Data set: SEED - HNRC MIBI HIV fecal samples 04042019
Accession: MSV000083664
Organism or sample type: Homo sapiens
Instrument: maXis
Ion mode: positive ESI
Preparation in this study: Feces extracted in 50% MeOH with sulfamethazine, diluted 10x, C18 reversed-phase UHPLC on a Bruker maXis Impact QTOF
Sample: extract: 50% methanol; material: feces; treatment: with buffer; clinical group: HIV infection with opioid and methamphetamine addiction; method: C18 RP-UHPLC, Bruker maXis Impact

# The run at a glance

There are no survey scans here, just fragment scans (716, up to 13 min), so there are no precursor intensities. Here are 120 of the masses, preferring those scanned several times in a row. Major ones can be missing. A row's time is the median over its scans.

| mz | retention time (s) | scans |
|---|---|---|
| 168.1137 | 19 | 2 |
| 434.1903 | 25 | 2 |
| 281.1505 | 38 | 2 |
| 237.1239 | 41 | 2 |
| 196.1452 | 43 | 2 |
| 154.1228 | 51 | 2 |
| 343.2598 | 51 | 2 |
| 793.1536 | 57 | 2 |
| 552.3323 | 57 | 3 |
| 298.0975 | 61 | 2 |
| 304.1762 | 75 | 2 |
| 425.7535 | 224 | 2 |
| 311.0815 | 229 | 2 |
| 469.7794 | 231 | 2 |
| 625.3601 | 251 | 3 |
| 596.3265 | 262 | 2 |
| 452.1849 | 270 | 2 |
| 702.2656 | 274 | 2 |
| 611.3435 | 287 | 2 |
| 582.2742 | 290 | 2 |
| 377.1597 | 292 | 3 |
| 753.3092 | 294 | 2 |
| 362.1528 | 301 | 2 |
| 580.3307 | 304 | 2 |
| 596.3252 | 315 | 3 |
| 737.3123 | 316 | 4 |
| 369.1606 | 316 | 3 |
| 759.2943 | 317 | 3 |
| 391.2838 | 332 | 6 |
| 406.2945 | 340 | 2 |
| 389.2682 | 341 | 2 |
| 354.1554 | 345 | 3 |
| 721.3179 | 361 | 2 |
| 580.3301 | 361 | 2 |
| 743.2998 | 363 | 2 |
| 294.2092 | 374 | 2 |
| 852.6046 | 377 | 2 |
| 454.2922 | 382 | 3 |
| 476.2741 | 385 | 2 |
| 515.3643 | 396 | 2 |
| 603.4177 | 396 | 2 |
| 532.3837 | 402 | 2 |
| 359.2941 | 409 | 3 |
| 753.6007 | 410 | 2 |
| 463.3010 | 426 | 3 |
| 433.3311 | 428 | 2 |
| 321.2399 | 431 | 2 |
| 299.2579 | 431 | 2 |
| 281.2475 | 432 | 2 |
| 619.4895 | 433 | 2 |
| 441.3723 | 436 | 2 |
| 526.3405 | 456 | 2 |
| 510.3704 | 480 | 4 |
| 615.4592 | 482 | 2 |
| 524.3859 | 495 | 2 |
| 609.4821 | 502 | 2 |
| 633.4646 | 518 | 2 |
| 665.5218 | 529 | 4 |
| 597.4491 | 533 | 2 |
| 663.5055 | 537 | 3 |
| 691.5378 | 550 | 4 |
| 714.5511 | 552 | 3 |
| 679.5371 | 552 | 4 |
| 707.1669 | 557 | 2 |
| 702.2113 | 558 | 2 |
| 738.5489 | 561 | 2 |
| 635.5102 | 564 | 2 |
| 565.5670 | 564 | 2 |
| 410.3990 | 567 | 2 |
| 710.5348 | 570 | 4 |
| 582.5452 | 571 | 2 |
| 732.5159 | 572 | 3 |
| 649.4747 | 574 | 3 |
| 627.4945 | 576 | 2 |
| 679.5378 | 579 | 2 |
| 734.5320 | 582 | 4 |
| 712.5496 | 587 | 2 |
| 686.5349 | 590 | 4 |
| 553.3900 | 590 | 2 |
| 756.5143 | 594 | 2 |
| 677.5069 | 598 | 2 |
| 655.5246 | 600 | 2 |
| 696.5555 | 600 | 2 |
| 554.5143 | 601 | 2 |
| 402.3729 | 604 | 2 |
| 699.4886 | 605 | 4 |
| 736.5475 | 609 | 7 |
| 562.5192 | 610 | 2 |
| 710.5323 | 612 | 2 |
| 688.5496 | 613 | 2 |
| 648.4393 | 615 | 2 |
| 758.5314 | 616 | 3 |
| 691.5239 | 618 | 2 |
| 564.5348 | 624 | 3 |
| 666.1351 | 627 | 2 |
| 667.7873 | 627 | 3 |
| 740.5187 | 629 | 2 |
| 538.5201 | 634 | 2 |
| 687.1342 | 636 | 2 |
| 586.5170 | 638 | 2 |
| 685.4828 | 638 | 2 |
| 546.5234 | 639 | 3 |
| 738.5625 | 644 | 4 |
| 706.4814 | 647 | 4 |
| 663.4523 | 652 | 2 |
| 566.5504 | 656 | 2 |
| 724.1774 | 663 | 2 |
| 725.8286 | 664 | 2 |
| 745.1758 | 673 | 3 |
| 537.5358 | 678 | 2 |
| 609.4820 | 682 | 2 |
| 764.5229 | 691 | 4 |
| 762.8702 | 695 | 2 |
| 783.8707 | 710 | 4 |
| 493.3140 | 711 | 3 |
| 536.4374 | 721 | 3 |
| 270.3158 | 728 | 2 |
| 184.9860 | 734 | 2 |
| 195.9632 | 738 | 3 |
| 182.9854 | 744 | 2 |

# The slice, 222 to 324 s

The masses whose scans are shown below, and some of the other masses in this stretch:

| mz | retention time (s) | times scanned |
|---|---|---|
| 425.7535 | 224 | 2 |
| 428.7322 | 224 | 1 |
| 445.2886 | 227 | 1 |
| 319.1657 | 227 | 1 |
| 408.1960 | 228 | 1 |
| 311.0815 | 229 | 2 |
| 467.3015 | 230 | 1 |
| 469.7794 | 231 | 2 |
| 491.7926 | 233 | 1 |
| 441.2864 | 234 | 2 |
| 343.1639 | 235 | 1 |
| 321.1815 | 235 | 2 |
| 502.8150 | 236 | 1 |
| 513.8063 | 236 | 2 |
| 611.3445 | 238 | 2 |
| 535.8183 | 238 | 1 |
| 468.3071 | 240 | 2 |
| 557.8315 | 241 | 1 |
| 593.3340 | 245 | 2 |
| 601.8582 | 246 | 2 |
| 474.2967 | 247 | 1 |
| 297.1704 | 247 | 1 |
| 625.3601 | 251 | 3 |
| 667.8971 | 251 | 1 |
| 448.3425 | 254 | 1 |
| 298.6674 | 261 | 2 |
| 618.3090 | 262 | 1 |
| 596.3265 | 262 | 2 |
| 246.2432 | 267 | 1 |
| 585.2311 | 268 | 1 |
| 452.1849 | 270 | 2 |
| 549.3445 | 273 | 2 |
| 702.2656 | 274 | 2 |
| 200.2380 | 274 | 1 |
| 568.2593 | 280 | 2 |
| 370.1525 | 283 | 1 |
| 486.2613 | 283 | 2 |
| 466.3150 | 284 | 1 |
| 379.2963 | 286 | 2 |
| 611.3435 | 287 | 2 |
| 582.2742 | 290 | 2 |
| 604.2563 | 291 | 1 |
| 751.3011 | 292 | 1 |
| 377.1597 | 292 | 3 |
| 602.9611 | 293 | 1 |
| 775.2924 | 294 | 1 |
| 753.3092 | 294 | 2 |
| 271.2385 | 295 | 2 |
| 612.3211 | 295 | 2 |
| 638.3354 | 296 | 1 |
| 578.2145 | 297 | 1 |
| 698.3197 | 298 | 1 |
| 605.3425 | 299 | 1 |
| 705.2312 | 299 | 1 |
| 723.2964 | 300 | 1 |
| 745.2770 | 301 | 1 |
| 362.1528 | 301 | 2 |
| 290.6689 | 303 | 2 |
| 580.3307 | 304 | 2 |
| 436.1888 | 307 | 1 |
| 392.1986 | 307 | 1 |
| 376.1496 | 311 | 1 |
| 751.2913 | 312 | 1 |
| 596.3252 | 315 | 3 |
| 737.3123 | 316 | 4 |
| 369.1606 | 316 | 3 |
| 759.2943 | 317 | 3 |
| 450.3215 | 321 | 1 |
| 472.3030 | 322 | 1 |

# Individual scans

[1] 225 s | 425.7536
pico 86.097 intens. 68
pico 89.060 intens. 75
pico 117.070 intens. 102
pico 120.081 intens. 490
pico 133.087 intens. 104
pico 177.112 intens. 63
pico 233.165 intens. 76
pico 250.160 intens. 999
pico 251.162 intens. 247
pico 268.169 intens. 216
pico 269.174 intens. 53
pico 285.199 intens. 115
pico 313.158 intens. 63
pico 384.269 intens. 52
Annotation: By mass alone: 120.081 C8H10N+, 117.070 C9H9+, 89.060 C4H9O2+.

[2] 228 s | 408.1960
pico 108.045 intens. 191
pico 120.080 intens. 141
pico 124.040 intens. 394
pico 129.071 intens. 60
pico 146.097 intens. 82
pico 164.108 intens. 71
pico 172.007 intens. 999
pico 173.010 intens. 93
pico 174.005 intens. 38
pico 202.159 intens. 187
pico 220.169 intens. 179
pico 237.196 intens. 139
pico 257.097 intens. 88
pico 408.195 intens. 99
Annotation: Tentatively CC(C)CN(CC(O)C(N)Cc1ccccc1)S(=O)(=O)c1ccc(N)c(O)c1 or a related isomer (C20H29N3O4S, [M+H]+). Likely class: Benzene and substituted derivatives.
Structure candidates for C20H29N3O4S [M+H]+, most likely first: 36% CC(C)CN(CC(O)C(N)Cc1ccccc1)S(=O)(=O)c1ccc(N)c(O)c1; 11% CC(C)CN(CC(O)C(N)Cc1ccccc1)S(=O)(=O)c1ccc(O)c(N)c1; 4% CC(C)CN(CC(O)C(N)Cc1ccccc1)S(=O)(=O)c1ccc(NO)cc1; 49% not listed
Peaks: 408.195: C20H30N3O4S+ (precursor); 237.196: C14H25N2O+ (loss of C6H5NO3S); 220.169: C14H22NO+ (loss of C6H8N2O3S); 202.159: C14H20N+; 172.007: C6H6NO3S+; 146.097: C10H12N+; 129.071: C10H9+; 124.040: C6H6NO2+; 120.080: C8H10N+; 108.045: C6H6NO+

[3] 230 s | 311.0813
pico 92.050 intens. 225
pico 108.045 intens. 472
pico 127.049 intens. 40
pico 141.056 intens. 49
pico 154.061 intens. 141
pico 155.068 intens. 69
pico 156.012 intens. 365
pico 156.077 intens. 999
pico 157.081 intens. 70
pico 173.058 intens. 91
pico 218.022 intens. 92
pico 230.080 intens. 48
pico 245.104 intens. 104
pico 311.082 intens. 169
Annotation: Likely Sulfadimethoxine, COc1cc(NS(=O)(=O)c2ccc(N)cc2)nc(OC)n1 (C12H14N4O4S, [M+H]+). Likely class: Benzene and substituted derivatives.
Structure candidates for C12H14N4O4S [M+H]+, most likely first: 79% Sulfadimethoxine, COc1cc(NS(=O)(=O)c2ccc(N)cc2)nc(OC)n1; 9% sulphamoprine, COc1cc(OC)nc(NS(=O)(=O)c2ccc(N)cc2)n1; 5% Sulfadoxine, COc1ncnc(NS(=O)(=O)c2ccc(N)cc2)c1OC; 7% not listed
Peaks: 311.082: C12H15N4O4S+ (precursor); 245.104: C12H13N4O2+ (loss of H2O2S); 218.022: C6H8N3O4S+ from *S(=O)(=O)Nc1cc(OC)nc(OC)n1; 156.077: C6H10N3O2+ from *Nc1cc(OC)nc(OC)n1; 156.012: C6H6NO2S+ from *S(=O)(=O)c1ccc(N)cc1; 154.061: C6H8N3O2+ from *Nc1cc(OC)nc(OC)n1; 108.045: C6H6NO+; 92.050: C6H6N+ from *c1ccc(N)cc1

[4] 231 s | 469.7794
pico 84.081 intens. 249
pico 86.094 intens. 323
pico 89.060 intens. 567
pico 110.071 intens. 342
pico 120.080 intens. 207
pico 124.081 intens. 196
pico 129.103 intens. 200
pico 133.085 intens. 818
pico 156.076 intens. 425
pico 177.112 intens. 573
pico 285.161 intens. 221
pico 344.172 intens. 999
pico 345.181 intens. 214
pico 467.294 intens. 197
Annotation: By mass alone: 156.076 C6H10N3O2+, 129.103 C6H13N2O+, 120.080 C8H10N+, 110.071 C5H8N3+, 89.060 C4H9O2+, 84.081 C5H10N+.

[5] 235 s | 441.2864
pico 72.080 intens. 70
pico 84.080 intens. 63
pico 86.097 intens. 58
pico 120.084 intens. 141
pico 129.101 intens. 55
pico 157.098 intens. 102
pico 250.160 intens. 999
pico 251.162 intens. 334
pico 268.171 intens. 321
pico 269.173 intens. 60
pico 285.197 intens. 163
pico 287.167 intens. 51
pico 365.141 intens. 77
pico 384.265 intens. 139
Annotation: C25H37N4O3+; most likely C25H36N4O3 as [M+H]+. No structure assigned. Likely class: Carboxylic acids and derivatives.
Structure candidates for C25H36N4O3 [M+H]+, most likely first: 17% CNC(=O)NC(C(=O)NC(Cc1ccccc1)CC(O)C(N)Cc1ccccc1)C(C)C (in silico); 83% not listed
Peaks: 384.265: C23H34N3O2+ (loss of C2H3NO); 285.197: C18H25N2O+ (loss of C7H12N2O2); 268.171: C18H22NO+ (loss of C7H15N3O2); 250.160: C18H20N+ (loss of C7H17N3O3); 86.097: C5H12N+; 84.080: C5H10N+; 72.080: C4H10N+

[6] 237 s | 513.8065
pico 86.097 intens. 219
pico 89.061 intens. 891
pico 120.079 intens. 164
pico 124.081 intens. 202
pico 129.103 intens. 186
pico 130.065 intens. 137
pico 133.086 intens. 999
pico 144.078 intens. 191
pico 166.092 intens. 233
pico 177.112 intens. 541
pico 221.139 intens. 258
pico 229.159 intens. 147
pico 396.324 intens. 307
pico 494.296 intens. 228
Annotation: By mass alone: 133.086 C6H13O3+, 130.065 C9H8N+, 129.103 C6H13N2O+, 86.097 C5H12N+.

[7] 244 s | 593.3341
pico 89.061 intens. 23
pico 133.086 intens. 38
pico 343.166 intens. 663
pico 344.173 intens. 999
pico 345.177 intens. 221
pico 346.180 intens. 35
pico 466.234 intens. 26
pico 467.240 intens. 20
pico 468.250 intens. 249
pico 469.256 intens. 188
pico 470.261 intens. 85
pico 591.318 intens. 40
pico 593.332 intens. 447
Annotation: C33H45N4O6+; most likely C33H44N4O6 as [M+H]+. No structure assigned. Likely class: Tetrapyrroles and derivatives.
Structure candidates for C33H44N4O6 [M+H]+, most likely first: 12% CCC1=C(C)C(=O)NC1CC1=NC(=Cc2[nH]c(CC3NC(=O)C(CC)C3C)c(C)c2CCC(=O)O)C(CCC(=O)O)=C1C (in silico); 4% CCC=C(C)C(Cc1[nH]c(C=C2N=C(CC3NC(=O)C(C)=C3CC)C(C)=C2CCC(=O)O)c(CCC(=O)O)c1C)NC=O; 84% not listed
Peaks: 593.332: C33H45N4O6+ (precursor); 469.256: C26H35N3O5+•; 468.250: C26H34N3O5+ (loss of C7H11NO); 344.173: C19H24N2O4+•; 343.166: C19H23N2O4+

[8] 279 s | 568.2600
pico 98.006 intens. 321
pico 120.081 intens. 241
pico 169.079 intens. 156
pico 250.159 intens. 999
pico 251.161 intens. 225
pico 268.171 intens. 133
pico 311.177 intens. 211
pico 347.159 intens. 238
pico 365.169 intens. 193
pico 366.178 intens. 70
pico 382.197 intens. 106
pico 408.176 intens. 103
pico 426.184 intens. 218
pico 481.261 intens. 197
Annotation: C29H38N5O5S+; most likely C29H37N5O5S as [M+H]+. No structure assigned. Likely class: Carboxylic acids and derivatives.
Structure candidates for C29H37N5O5S [M+H]+, most likely first: 23% CC(C)C(NC(N)=O)C(=O)NC(Cc1ccccc1)CC(O)C(Cc1ccccc1)NC(=O)OCc1cncs1 (in silico); 77% not listed
Peaks: 481.261: C27H37N4O2S+ (loss of C2HNO3); 426.184: C23H28N3O3S+ (loss of C6H10N2O2); 366.178: C16H24N5O5+; 365.169: C22H25N2OS+; 268.171: C13H24N4S+•; 169.079: C8H13N2S+; 120.081: C8H10N+; 98.006: C4H4NS+

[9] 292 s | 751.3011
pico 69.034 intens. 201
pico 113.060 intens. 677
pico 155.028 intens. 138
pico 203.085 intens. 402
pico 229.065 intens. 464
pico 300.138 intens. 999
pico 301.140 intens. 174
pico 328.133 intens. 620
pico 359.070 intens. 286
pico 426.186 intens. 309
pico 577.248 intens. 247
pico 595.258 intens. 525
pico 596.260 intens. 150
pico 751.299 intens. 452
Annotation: Candidate ion formulas, none certain: C46H43N2O8+ 0.09. By mass alone: 113.060 C6H9O2+, 69.034 C4H5O+.

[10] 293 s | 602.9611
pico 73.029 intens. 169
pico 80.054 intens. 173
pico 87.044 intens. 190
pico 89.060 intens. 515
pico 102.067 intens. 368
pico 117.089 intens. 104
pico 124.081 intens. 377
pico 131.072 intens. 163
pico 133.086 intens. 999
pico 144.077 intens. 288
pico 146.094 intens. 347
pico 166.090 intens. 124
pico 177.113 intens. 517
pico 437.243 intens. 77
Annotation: By mass alone: 144.077 C5H10N3O2+, 89.060 C4H9O2+, 87.044 C4H7O2+, 73.029 C3H5O2+.

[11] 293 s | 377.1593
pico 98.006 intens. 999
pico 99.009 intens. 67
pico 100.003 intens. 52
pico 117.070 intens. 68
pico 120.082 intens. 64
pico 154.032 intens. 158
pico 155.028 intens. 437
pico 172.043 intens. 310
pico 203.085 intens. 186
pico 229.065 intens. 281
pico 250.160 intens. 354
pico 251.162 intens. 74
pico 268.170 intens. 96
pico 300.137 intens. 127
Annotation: By mass alone: 117.070 C9H9+, 100.003 C3H2NO3+.

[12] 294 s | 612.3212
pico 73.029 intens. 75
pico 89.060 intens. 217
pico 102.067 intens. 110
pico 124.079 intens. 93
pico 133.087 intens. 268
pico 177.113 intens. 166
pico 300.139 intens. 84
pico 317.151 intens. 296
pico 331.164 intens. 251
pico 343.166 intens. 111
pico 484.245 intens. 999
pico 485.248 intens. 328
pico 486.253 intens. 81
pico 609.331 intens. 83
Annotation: By mass alone: 89.060 C4H9O2+, 73.029 C3H5O2+.

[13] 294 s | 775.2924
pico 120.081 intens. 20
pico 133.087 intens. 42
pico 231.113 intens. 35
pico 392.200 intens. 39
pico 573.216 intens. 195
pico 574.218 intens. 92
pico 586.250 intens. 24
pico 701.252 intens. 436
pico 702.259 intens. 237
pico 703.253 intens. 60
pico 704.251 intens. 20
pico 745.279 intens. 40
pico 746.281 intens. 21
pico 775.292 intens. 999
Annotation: C37H48N6NaO7S2+; most likely C37H48N6O7S2 as [M+Na]+. No structure assigned.
Structure candidates for C37H48N6O7S2 [M+Na]+, most likely first: 38% CC(C)C(NC(=O)N(C)Cc1csc(C(C)(O)CO)n1)C(=O)NC(Cc1ccccc1)CC(O)C(Cc1ccccc1)NC(=O)OCc1cncs1; 28% CC(C)C(NC(=O)N(C)Cc1csc(C(C)(C)OO)n1)C(=O)NC(Cc1ccccc1)CC(O)C(Cc1ccccc1)NC(=O)OCc1cncs1; 34% not listed
Peaks: 775.292: C37H48N6NaO7S2+ (precursor); 745.279: C36H46N6NaO6S2+ (loss of CH2O); 704.251: C34H43N5NaO6S2+ (loss of C3H5NO); 702.259: C34H43N6NaO5S2+•; 701.252: C34H42N6NaO5S2+ (loss of C3H6O2); 120.081: C8H10N+

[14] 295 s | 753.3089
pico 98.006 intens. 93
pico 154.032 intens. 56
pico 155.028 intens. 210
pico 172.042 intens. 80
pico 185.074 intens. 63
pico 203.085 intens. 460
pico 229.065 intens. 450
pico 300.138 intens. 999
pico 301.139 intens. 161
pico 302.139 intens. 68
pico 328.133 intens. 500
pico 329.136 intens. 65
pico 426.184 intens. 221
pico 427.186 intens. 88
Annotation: Appears at about the same time as scan 13, and together they fit one molecule, C37H48N6O7S2, as [M+Na]+ there and [M+H]+ here. Tentatively CC(C)C(NC(=O)N(C)Cc1csc(C(C)(O)CO)n1)C(=O)NC(Cc1ccccc1)CC(O)C(Cc1ccccc1)NC(=O)OCc1cncs1 (C37H48N6O7S2, [M+H]+). Likely class: Carboxylic acids and derivatives.
Structure candidates for C37H48N6O7S2 [M+H]+, most likely first: 63% CC(C)C(NC(=O)N(C)Cc1csc(C(C)(O)CO)n1)C(=O)NC(Cc1ccccc1)CC(O)C(Cc1ccccc1)NC(=O)OCc1cncs1; 8% CC(C)C(NC(=O)N(C)Cc1csc(C(C)(C)OO)n1)C(=O)NC(Cc1ccccc1)CC(O)C(Cc1ccccc1)NC(=O)OCc1cncs1; 29% not listed
Peaks: 185.074: C8H13N2OS+; 172.042: C7H10NO2S+; 155.028: C6H7N2OS+; 154.032: C7H8NOS+; 98.006: C4H4NS+

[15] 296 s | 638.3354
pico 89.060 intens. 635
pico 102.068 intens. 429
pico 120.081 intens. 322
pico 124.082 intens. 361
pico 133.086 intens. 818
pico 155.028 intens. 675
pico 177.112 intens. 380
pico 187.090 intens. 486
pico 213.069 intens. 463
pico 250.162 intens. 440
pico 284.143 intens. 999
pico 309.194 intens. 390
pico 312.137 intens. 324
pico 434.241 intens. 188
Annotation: C34H48N5O5S+; most likely C34H47N5O5S as [M+H]+. No structure assigned. Likely class: Carboxylic acids and derivatives.
Structure candidates for C34H47N5O5S [M+H]+, most likely first: 12% CC(=O)NC(Cc1ccccc1)C(O)CC(Cc1ccccc1)NC(=O)C(NC(=O)N(C)Cc1csc(C(C)(C)O)n1)C(C)C (in silico); 4% CC(=O)NC(Cc1ccccc1)CC(O)C(Cc1ccccc1)NC(=O)C(NC(=O)N(C)Cc1csc(C(C)(C)O)n1)C(C)C (in silico); 84% not listed
Peaks: 250.162: C15H24NS+; 213.069: C9H13N2O2S+; 187.090: C8H15N2OS+; 155.028: C6H7N2OS+; 120.081: C8H10N+

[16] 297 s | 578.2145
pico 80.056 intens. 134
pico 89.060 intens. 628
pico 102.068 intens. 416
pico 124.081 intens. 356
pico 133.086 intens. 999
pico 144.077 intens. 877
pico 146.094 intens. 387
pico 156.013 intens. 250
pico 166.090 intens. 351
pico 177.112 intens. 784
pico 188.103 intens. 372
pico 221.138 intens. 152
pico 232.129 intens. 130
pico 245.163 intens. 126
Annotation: By mass alone: 89.060 C4H9O2+.

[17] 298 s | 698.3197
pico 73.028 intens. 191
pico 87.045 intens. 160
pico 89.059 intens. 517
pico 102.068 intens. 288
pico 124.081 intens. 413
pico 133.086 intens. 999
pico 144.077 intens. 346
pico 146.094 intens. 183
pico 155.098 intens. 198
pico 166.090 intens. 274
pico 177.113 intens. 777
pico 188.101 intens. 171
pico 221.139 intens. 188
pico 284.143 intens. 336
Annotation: By mass alone: 133.086 C6H13O3+, 89.059 C4H9O2+, 87.045 C4H7O2+, 73.028 C3H5O2+.

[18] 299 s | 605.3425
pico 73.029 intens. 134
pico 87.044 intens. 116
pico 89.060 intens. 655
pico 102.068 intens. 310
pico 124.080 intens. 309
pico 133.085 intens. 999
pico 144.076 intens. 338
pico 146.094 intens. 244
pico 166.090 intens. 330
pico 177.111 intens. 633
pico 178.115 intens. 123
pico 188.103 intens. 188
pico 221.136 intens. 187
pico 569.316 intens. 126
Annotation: By mass alone: 89.060 C4H9O2+, 87.044 C4H7O2+, 73.029 C3H5O2+.

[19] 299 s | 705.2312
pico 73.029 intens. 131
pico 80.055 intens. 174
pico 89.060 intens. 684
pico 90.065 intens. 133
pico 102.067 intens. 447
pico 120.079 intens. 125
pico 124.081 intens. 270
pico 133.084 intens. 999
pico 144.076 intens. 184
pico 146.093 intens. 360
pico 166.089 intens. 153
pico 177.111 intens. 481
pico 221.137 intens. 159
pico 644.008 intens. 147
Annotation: By mass alone: 89.060 C4H9O2+, 73.029 C3H5O2+.

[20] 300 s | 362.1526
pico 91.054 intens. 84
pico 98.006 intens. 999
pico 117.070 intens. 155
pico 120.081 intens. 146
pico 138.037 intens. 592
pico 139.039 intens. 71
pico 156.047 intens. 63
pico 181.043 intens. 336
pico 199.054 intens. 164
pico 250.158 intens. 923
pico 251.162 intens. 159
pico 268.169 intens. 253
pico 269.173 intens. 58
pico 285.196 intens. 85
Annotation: Candidate ion formulas, none certain: C18H24N3O3S+ 0.46. By mass alone: 120.081 C8H10N+, 117.070 C9H9+, 91.054 C7H7+.

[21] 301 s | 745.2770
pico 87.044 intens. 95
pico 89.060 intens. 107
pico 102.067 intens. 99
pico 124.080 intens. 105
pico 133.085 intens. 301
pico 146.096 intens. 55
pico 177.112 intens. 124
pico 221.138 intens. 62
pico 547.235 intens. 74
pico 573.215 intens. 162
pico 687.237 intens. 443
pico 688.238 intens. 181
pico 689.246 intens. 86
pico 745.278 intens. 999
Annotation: Tentatively CC(C)c1nc(CN(O)C(=O)NC(C(=O)NC(Cc2ccccc2)CC(O)C(Cc2ccccc2)NC(=O)OCc2cncs2)C(C)C)cs1 or a related isomer (C36H46N6O6S2, [M+Na]+). Likely class: Carboxylic acids and derivatives. This ion alone may not settle the call.
Peaks: 745.278: C36H46N6NaO6S2+ (precursor); 687.237: C33H40N6NaO5S2+ (loss of C3H6O); 146.096: C10H12N+; 102.067: C3H8N3O+; 87.044: C4H7O2+

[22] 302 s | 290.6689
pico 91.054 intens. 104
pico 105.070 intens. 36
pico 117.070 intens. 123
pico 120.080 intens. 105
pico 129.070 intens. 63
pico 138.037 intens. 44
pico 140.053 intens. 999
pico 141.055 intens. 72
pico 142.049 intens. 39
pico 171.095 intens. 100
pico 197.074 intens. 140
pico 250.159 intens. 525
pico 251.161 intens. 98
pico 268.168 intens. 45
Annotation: Unknown.

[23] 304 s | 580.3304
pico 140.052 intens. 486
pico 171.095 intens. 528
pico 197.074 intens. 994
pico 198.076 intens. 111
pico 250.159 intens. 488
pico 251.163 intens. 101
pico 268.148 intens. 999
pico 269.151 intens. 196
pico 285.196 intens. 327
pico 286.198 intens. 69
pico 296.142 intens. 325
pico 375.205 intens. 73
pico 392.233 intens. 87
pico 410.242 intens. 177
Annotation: Tentatively CC(C)c1nc(CN(C)C(=O)NC(C(=O)NC(Cc2ccccc2)CC(O)C(N)Cc2ccccc2)C(C)C)cs1 or a related isomer (C32H45N5O3S, [M+H]+). Likely class: Carboxylic acids and derivatives.
Structure candidates for C32H45N5O3S [M+H]+, most likely first: 48% CC(C)c1nc(CN(C)C(=O)NC(C(=O)NC(Cc2ccccc2)CC(O)C(N)Cc2ccccc2)C(C)C)cs1; 52% not listed
Peaks: 410.242: C24H32N3O3+ (loss of C8H14N2S); 392.233: C24H30N3O2+ (loss of C8H16N2OS); 285.196: C18H25N2O+; 268.148: C13H22N3OS+; 197.074: C9H13N2OS+; 171.095: C8H15N2S+; 140.052: C7H10NS+

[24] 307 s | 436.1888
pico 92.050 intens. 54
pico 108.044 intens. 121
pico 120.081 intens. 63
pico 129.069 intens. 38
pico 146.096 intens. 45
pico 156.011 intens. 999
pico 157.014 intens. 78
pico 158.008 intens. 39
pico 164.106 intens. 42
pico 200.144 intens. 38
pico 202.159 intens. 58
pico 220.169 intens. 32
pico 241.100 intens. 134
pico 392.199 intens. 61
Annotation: Likely CC(C)CN(CC(O)C(Cc1ccccc1)NC(=O)O)S(=O)(=O)c1ccc(N)cc1 (C21H29N3O5S, [M+H]+). Likely class: Benzene and substituted derivatives.
Structure candidates for C21H29N3O5S [M+H]+, most likely first: 74% CC(C)CN(CC(O)C(Cc1ccccc1)NC(=O)O)S(=O)(=O)c1ccc(N)cc1; 26% not listed
Peaks: 392.199: C20H30N3O3S+ (loss of CO2); 202.159: C14H20N+; 164.106: C10H14NO+; 156.011: C6H6NO2S+ from *S(=O)(=O)c1ccc(N)cc1; 146.096: C10H12N+; 120.081: C8H10N+; 108.044: C6H6NO+; 92.050: C6H6N+ from *c1ccc(N)cc1

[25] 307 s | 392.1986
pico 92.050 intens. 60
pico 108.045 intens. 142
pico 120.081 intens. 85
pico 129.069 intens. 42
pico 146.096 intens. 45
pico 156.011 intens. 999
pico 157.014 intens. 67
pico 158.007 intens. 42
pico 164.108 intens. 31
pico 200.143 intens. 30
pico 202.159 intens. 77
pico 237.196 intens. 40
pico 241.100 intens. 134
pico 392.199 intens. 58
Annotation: Tentatively CC(C)CN(CC(O)C(N)Cc1ccccc1)S(=O)(=O)c1ccc(N)cc1 or a related isomer (C20H29N3O3S, [M+H]+). Likely class: Benzene and substituted derivatives.
Structure candidates for C20H29N3O3S [M+H]+, most likely first: 42% CC(C)CN(CC(O)C(N)Cc1ccccc1)S(=O)(=O)c1ccc(N)cc1; 58% not listed
Peaks: 392.199: C20H30N3O3S+ (precursor); 241.100: C11H17N2O2S+ (loss of C9H13NO); 237.196: C14H25N2O+ (loss of C6H5NO2S); 202.159: C14H20N+ (loss of C6H10N2O3S); 156.011: C6H6NO2S+; 146.096: C10H12N+; 129.069: C10H9+; 120.081: C8H10N+; 108.045: C6H6NO+; 92.050: C6H6N+

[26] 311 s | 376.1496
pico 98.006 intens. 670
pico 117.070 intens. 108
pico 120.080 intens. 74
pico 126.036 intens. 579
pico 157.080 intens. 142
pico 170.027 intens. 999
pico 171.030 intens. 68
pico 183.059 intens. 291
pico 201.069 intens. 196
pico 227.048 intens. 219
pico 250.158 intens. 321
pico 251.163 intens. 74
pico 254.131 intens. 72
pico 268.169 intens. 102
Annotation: By mass alone: 120.080 C8H10N+, 117.070 C9H9+.

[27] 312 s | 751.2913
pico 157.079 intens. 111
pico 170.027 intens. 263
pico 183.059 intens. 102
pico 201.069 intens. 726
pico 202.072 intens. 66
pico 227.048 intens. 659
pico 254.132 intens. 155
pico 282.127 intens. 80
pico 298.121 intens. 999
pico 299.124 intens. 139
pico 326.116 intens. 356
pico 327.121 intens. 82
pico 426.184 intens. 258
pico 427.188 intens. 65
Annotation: Ion formula probably C37H47N6O7S2+. Likely class: Carboxylic acids and derivatives.
Structure candidates for C37H46N6O7S2 [M+H]+, most likely first: 16% CC(C(=O)O)c1nc(CN(C)C(=O)NC(C(=O)NC(Cc2ccccc2)CC(O)C(Cc2ccccc2)NC(=O)OCc2cncs2)C(C)C)cs1 (in silico); 84% not listed
Peaks: 254.132: C12H20N3OS+; 183.059: C8H11N2OS+; 170.027: C7H8NO2S+; 157.079: C7H13N2S+

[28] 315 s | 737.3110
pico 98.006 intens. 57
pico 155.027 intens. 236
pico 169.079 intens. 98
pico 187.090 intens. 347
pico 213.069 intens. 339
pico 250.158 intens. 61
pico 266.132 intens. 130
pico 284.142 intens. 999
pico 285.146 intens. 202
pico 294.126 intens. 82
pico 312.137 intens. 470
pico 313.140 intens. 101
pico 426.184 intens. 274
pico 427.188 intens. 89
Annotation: Tentatively Hydroxy Ritonavir, CC(C)C(NC(=O)N(C)Cc1csc(C(C)(C)O)n1)C(=O)NC(Cc1ccccc1)CC(O)C(Cc1ccccc1)NC(=O)OCc1cncs1 (C37H48N6O6S2, [M+H]+). Likely class: Carboxylic acids and derivatives.
Structure candidates for C37H48N6O6S2 [M+H]+, most likely first: 67% Hydroxy Ritonavir, CC(C)C(NC(=O)N(C)Cc1csc(C(C)(C)O)n1)C(=O)NC(Cc1ccccc1)CC(O)C(Cc1ccccc1)NC(=O)OCc1cncs1; 33% not listed
Peaks: 266.132: C13H20N3OS+; 187.090: C8H15N2OS+; 169.079: C8H13N2S+; 155.027: C6H7N2OS+; 98.006: C4H4NS+

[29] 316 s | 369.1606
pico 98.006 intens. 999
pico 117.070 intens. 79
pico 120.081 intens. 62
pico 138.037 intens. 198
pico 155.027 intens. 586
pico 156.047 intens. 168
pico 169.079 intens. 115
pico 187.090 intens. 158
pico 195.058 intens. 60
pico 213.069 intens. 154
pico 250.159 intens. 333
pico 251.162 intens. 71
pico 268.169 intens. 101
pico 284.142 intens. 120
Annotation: By mass alone: 120.081 C8H10N+, 117.070 C9H9+.

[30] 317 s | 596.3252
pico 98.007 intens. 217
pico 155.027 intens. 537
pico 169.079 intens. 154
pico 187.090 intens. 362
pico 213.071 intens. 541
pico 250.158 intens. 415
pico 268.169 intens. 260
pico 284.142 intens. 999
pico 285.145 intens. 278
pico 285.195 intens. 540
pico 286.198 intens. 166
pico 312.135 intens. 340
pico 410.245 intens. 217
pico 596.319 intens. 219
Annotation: Tentatively CC(C)C(NC(=O)N(C)Cc1csc(C(C)(C)O)n1)C(=O)NC(Cc1ccccc1)CC(O)C(N)Cc1ccccc1 or a related isomer (C32H45N5O4S, [M+H]+). Likely class: Carboxylic acids and derivatives.
Structure candidates for C32H45N5O4S [M+H]+, most likely first: 34% CC(C)C(NC(=O)N(C)Cc1csc(C(C)(C)O)n1)C(=O)NC(Cc1ccccc1)CC(O)C(N)Cc1ccccc1; 4% CC(C)C1=NC(CN(C)C(=O)NC(C(=O)NC(Cc2ccccc2)CC(O)C(N)Cc2ccccc2)C(C)C)=CS1=O; 3% CC(C)c1scc(CN(C)C(=O)NC(C(=O)NC(Cc2ccccc2)CC(O)C(N)Cc2ccccc2)C(C)C)[n+]1[O-]; 59% not listed
Peaks: 410.245: C24H32N3O3+ (loss of C8H14N2OS); 312.135: C17H18N3O3+; 213.071: C17H9+; 187.090: C8H15N2OS+; 169.079: C8H13N2S+; 155.027: C6H7N2OS+; 98.007: C4H4NS+

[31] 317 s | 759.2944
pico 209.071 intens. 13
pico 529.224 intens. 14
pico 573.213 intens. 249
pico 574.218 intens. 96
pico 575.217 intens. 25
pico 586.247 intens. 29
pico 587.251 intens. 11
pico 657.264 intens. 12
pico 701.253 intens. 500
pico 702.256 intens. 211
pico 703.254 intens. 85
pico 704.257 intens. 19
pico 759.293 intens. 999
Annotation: Comes out with scan 28, and the two masses fit one molecule, C37H48N6O6S2, as [M+H]+ there and [M+Na]+ here. Tentatively Hydroxy Ritonavir, CC(C)C(NC(=O)N(C)Cc1csc(C(C)(C)O)n1)C(=O)NC(Cc1ccccc1)CC(O)C(Cc1ccccc1)NC(=O)OCc1cncs1 (C37H48N6O6S2, [M+Na]+). Likely class: Carboxylic acids and derivatives.
Structure candidates for C37H48N6O6S2 [M+Na]+, most likely first: 57% Hydroxy Ritonavir, CC(C)C(NC(=O)N(C)Cc1csc(C(C)(C)O)n1)C(=O)NC(Cc1ccccc1)CC(O)C(Cc1ccccc1)NC(=O)OCc1cncs1; 43% not listed
Peaks: 759.293: C37H48N6NaO6S2+ (precursor); 701.253: C34H42N6NaO5S2+ (loss of C3H6O)

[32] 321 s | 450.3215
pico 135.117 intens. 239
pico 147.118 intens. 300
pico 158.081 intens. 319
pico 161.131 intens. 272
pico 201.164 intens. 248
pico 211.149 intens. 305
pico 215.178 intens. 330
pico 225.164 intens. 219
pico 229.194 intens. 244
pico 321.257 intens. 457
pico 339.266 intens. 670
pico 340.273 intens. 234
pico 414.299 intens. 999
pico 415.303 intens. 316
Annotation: Likely Glycoursodeoxycholic acid, CC(CCC(=O)NCC(=O)O)C1CCC2C3C(O)CC4CC(O)CCC4(C)C3CCC12C (C26H43NO5, [M+H]+). Likely class: Steroids and steroid derivatives.
Structure candidates for C26H43NO5 [M+H]+, most likely first: 81% Glycoursodeoxycholic acid, CC(CCC(=O)NCC(=O)O)C1CCC2C3C(O)CC4CC(O)CCC4(C)C3CCC12C; 3% glycodeoxycholic acid, CC(CCC(=O)NCC(=O)O)C1CCC2C3CCC4CC(O)CCC4(C)C3CC(O)C12C; 16% not listed
Peaks: 414.299: C26H40NO3+ (loss of 2 H2O); 321.257: C24H33+; 229.194: C17H25+; 225.164: C17H21+; 211.149: C16H19+; 201.164: C15H21+; 158.081: C7H12NO3+ from *C(C)CCC(=O)NCC(=O)O; 147.118: C11H15+; 135.117: C10H15+

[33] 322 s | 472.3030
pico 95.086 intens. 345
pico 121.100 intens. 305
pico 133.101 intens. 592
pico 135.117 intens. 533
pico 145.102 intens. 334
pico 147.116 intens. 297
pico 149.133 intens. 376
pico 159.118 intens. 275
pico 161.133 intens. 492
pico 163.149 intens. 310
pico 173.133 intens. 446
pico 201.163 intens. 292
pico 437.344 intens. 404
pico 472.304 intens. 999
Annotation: Appears at about the same time as scan 32, and together they fit one molecule, C26H43NO5, as [M+H]+ there and [M+Na]+ here. Likely Glycoursodeoxycholic acid, CC(CCC(=O)NCC(=O)O)C1CCC2C3C(O)CC4CC(O)CCC4(C)C3CCC12C (C26H43NO5, [M+Na]+). Likely class: Steroids and steroid derivatives. This ion alone may not settle the call.
Peaks: 472.304: C26H43NNaO5+ (precursor); 201.163: C15H21+; 173.133: C13H17+; 163.149: C12H19+; 161.133: C12H17+; 147.116: C11H15+; 145.102: C11H13+; 135.117: C10H15+; 133.101: C10H13+; 95.086: C7H11+

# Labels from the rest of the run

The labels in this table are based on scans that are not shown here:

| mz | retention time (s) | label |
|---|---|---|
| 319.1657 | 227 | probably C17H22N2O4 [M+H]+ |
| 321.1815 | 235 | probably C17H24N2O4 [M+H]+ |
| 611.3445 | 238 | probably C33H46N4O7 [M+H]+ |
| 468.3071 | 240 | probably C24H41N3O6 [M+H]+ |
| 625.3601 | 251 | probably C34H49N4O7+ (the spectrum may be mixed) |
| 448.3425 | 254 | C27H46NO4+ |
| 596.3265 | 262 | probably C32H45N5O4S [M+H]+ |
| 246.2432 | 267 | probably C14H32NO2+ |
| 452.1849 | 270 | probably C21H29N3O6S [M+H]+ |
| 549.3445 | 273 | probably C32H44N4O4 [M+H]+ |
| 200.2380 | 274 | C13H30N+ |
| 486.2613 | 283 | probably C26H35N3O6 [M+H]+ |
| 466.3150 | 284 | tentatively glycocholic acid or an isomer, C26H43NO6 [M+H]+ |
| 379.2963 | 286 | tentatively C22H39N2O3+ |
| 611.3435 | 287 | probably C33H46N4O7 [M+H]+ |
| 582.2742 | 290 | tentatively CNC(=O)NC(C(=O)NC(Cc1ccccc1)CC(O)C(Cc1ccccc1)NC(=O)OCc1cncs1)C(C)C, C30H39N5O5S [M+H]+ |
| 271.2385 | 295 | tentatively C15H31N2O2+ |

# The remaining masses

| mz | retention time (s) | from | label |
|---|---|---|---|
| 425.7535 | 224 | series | probably a PEG-type polymer or detergent, in a series with steps of C2H4O |
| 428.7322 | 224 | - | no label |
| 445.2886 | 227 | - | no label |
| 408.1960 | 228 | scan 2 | tentatively CC(C)CN(CC(O)C(N)Cc1ccccc1)S(=O)(=O)c1ccc(N)c(O)c1 or an isomer, C20H29N3O4S [M+H]+ |
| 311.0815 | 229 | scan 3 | likely Sulfadimethoxine, C12H14N4O4S [M+H]+, often an added standard |
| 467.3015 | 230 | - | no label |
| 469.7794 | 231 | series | probably a PEG-type polymer or detergent, in a series with steps of C2H4O |
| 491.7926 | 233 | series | probably a PEG-type polymer or detergent, in a series with steps of C2H4O |
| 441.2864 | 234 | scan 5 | probably C25H36N4O3 [M+H]+ |
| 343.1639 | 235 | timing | probably [M+Na]+ of the molecule that gives 321.1815 (C17H24N2O4) |
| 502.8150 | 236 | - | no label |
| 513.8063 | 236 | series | probably a PEG-type polymer or detergent, in a series with steps of C2H4O |
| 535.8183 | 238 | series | probably a PEG-type polymer or detergent, in a series with steps of C2H4O |
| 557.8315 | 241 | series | probably a PEG-type polymer or detergent, in a series with steps of C2H4O |
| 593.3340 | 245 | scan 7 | probably C33H44N4O6 [M+H]+ |
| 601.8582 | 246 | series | probably a PEG-type polymer or detergent, in a series with steps of C2H4O |
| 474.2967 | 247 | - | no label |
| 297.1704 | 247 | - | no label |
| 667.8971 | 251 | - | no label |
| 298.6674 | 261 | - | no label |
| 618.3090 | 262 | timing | probably [M+Na]+ of the molecule that gives 596.3265 (C32H45N5O4S) |
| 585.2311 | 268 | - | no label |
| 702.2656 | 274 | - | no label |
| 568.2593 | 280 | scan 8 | probably C29H37N5O5S [M+H]+ |
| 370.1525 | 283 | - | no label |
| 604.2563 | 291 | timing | probably [M+Na]+ of the molecule that gives 582.2742 (C30H39N5O5S) |
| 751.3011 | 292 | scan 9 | no label |
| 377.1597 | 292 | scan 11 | no label |
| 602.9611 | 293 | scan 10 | no label |
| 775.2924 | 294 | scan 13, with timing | probably [M+Na]+ of the molecule that gives 753.3092 (C37H48N6O7S2) |
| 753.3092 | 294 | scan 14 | tentatively CC(C)C(NC(=O)N(C)Cc1csc(C(C)(O)CO)n1)C(=O)NC(Cc1ccccc1)CC(O)C(Cc1ccccc1)NC(=O)OCc1cncs1, C37H48N6O7S2 [M+H]+ |
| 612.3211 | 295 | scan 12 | no label |
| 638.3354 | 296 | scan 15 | probably C34H47N5O5S [M+H]+ |
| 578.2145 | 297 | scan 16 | no label |
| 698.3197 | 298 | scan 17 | no label |
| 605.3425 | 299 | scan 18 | no label |
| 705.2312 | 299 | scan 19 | no label |
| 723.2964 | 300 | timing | probably [M+H]+ of the molecule that gives 745.2770 (C36H46N6O6S2) |
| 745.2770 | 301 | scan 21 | tentatively CC(C)c1nc(CN(O)C(=O)NC(C(=O)NC(Cc2ccccc2)CC(O)C(Cc2ccccc2)NC(=O)OCc2cncs2)C(C)C)cs1 or an isomer, C36H46N6O6S2 [M+Na]+ |
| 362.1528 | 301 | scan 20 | no label |
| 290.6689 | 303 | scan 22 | no label |
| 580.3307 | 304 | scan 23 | tentatively CC(C)c1nc(CN(C)C(=O)NC(C(=O)NC(Cc2ccccc2)CC(O)C(N)Cc2ccccc2)C(C)C)cs1 or an isomer, C32H45N5O3S [M+H]+ |
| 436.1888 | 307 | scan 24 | likely CC(C)CN(CC(O)C(Cc1ccccc1)NC(=O)O)S(=O)(=O)c1ccc(N)cc1, C21H29N3O5S [M+H]+ |
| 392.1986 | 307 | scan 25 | tentatively CC(C)CN(CC(O)C(N)Cc1ccccc1)S(=O)(=O)c1ccc(N)cc1 or an isomer, C20H29N3O3S [M+H]+ |
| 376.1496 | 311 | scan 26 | no label |
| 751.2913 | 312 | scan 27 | tentatively C37H47N6O7S2+ |
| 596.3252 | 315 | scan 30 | tentatively CC(C)C(NC(=O)N(C)Cc1csc(C(C)(C)O)n1)C(=O)NC(Cc1ccccc1)CC(O)C(N)Cc1ccccc1 or an isomer, C32H45N5O4S [M+H]+ |
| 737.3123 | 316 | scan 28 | tentatively Hydroxy Ritonavir, C37H48N6O6S2 [M+H]+ |
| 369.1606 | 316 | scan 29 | no label |
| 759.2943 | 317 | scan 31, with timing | probably [M+Na]+ of the molecule that gives 737.3123 (tentatively Hydroxy Ritonavir) |
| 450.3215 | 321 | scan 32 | likely Glycoursodeoxycholic acid, C26H43NO5 [M+H]+ |
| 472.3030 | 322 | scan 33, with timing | probably [M+Na]+ of the molecule that gives 450.3215 (likely Glycoursodeoxycholic acid) |

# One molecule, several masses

- At 235 s, 2 masses probably come from one molecule, C17H24N2O4: 321.1815 [M+H]+ and 343.1639 [M+Na]+.
- At 262 s, 2 masses probably come from one molecule, C32H45N5O4S: 596.3265 [M+H]+ and 618.3090 [M+Na]+.
- At 290 s, 2 masses probably come from one molecule, tentatively CNC(=O)NC(C(=O)NC(Cc1ccccc1)CC(O)C(Cc1ccccc1)NC(=O)OCc1cncs1)C(C)C (C30H39N5O5S): 582.2742 [M+H]+ and 604.2563 [M+Na]+.
- At 294 s, 2 masses probably come from one molecule, tentatively CC(C)C(NC(=O)N(C)Cc1csc(C(C)(O)CO)n1)C(=O)NC(Cc1ccccc1)CC(O)C(Cc1ccccc1)NC(=O)OCc1cncs1 (C37H48N6O7S2): 753.3092 [M+H]+ and 775.2924 [M+Na]+.
- At 301 s, 2 masses probably come from one molecule, tentatively CC(C)c1nc(CN(O)C(=O)NC(C(=O)NC(Cc2ccccc2)CC(O)C(Cc2ccccc2)NC(=O)OCc2cncs2)C(C)C)cs1 or an isomer (C36H46N6O6S2): 745.2770 [M+Na]+ and 723.2964 [M+H]+.
- At 316 s, 2 masses probably come from one molecule, tentatively Hydroxy Ritonavir (C37H48N6O6S2): 737.3123 [M+H]+ and 759.2943 [M+Na]+.
- At 321 s, 2 masses probably come from one molecule, likely Glycoursodeoxycholic acid (C26H43NO5): 450.3215 [M+H]+ and 472.3030 [M+Na]+.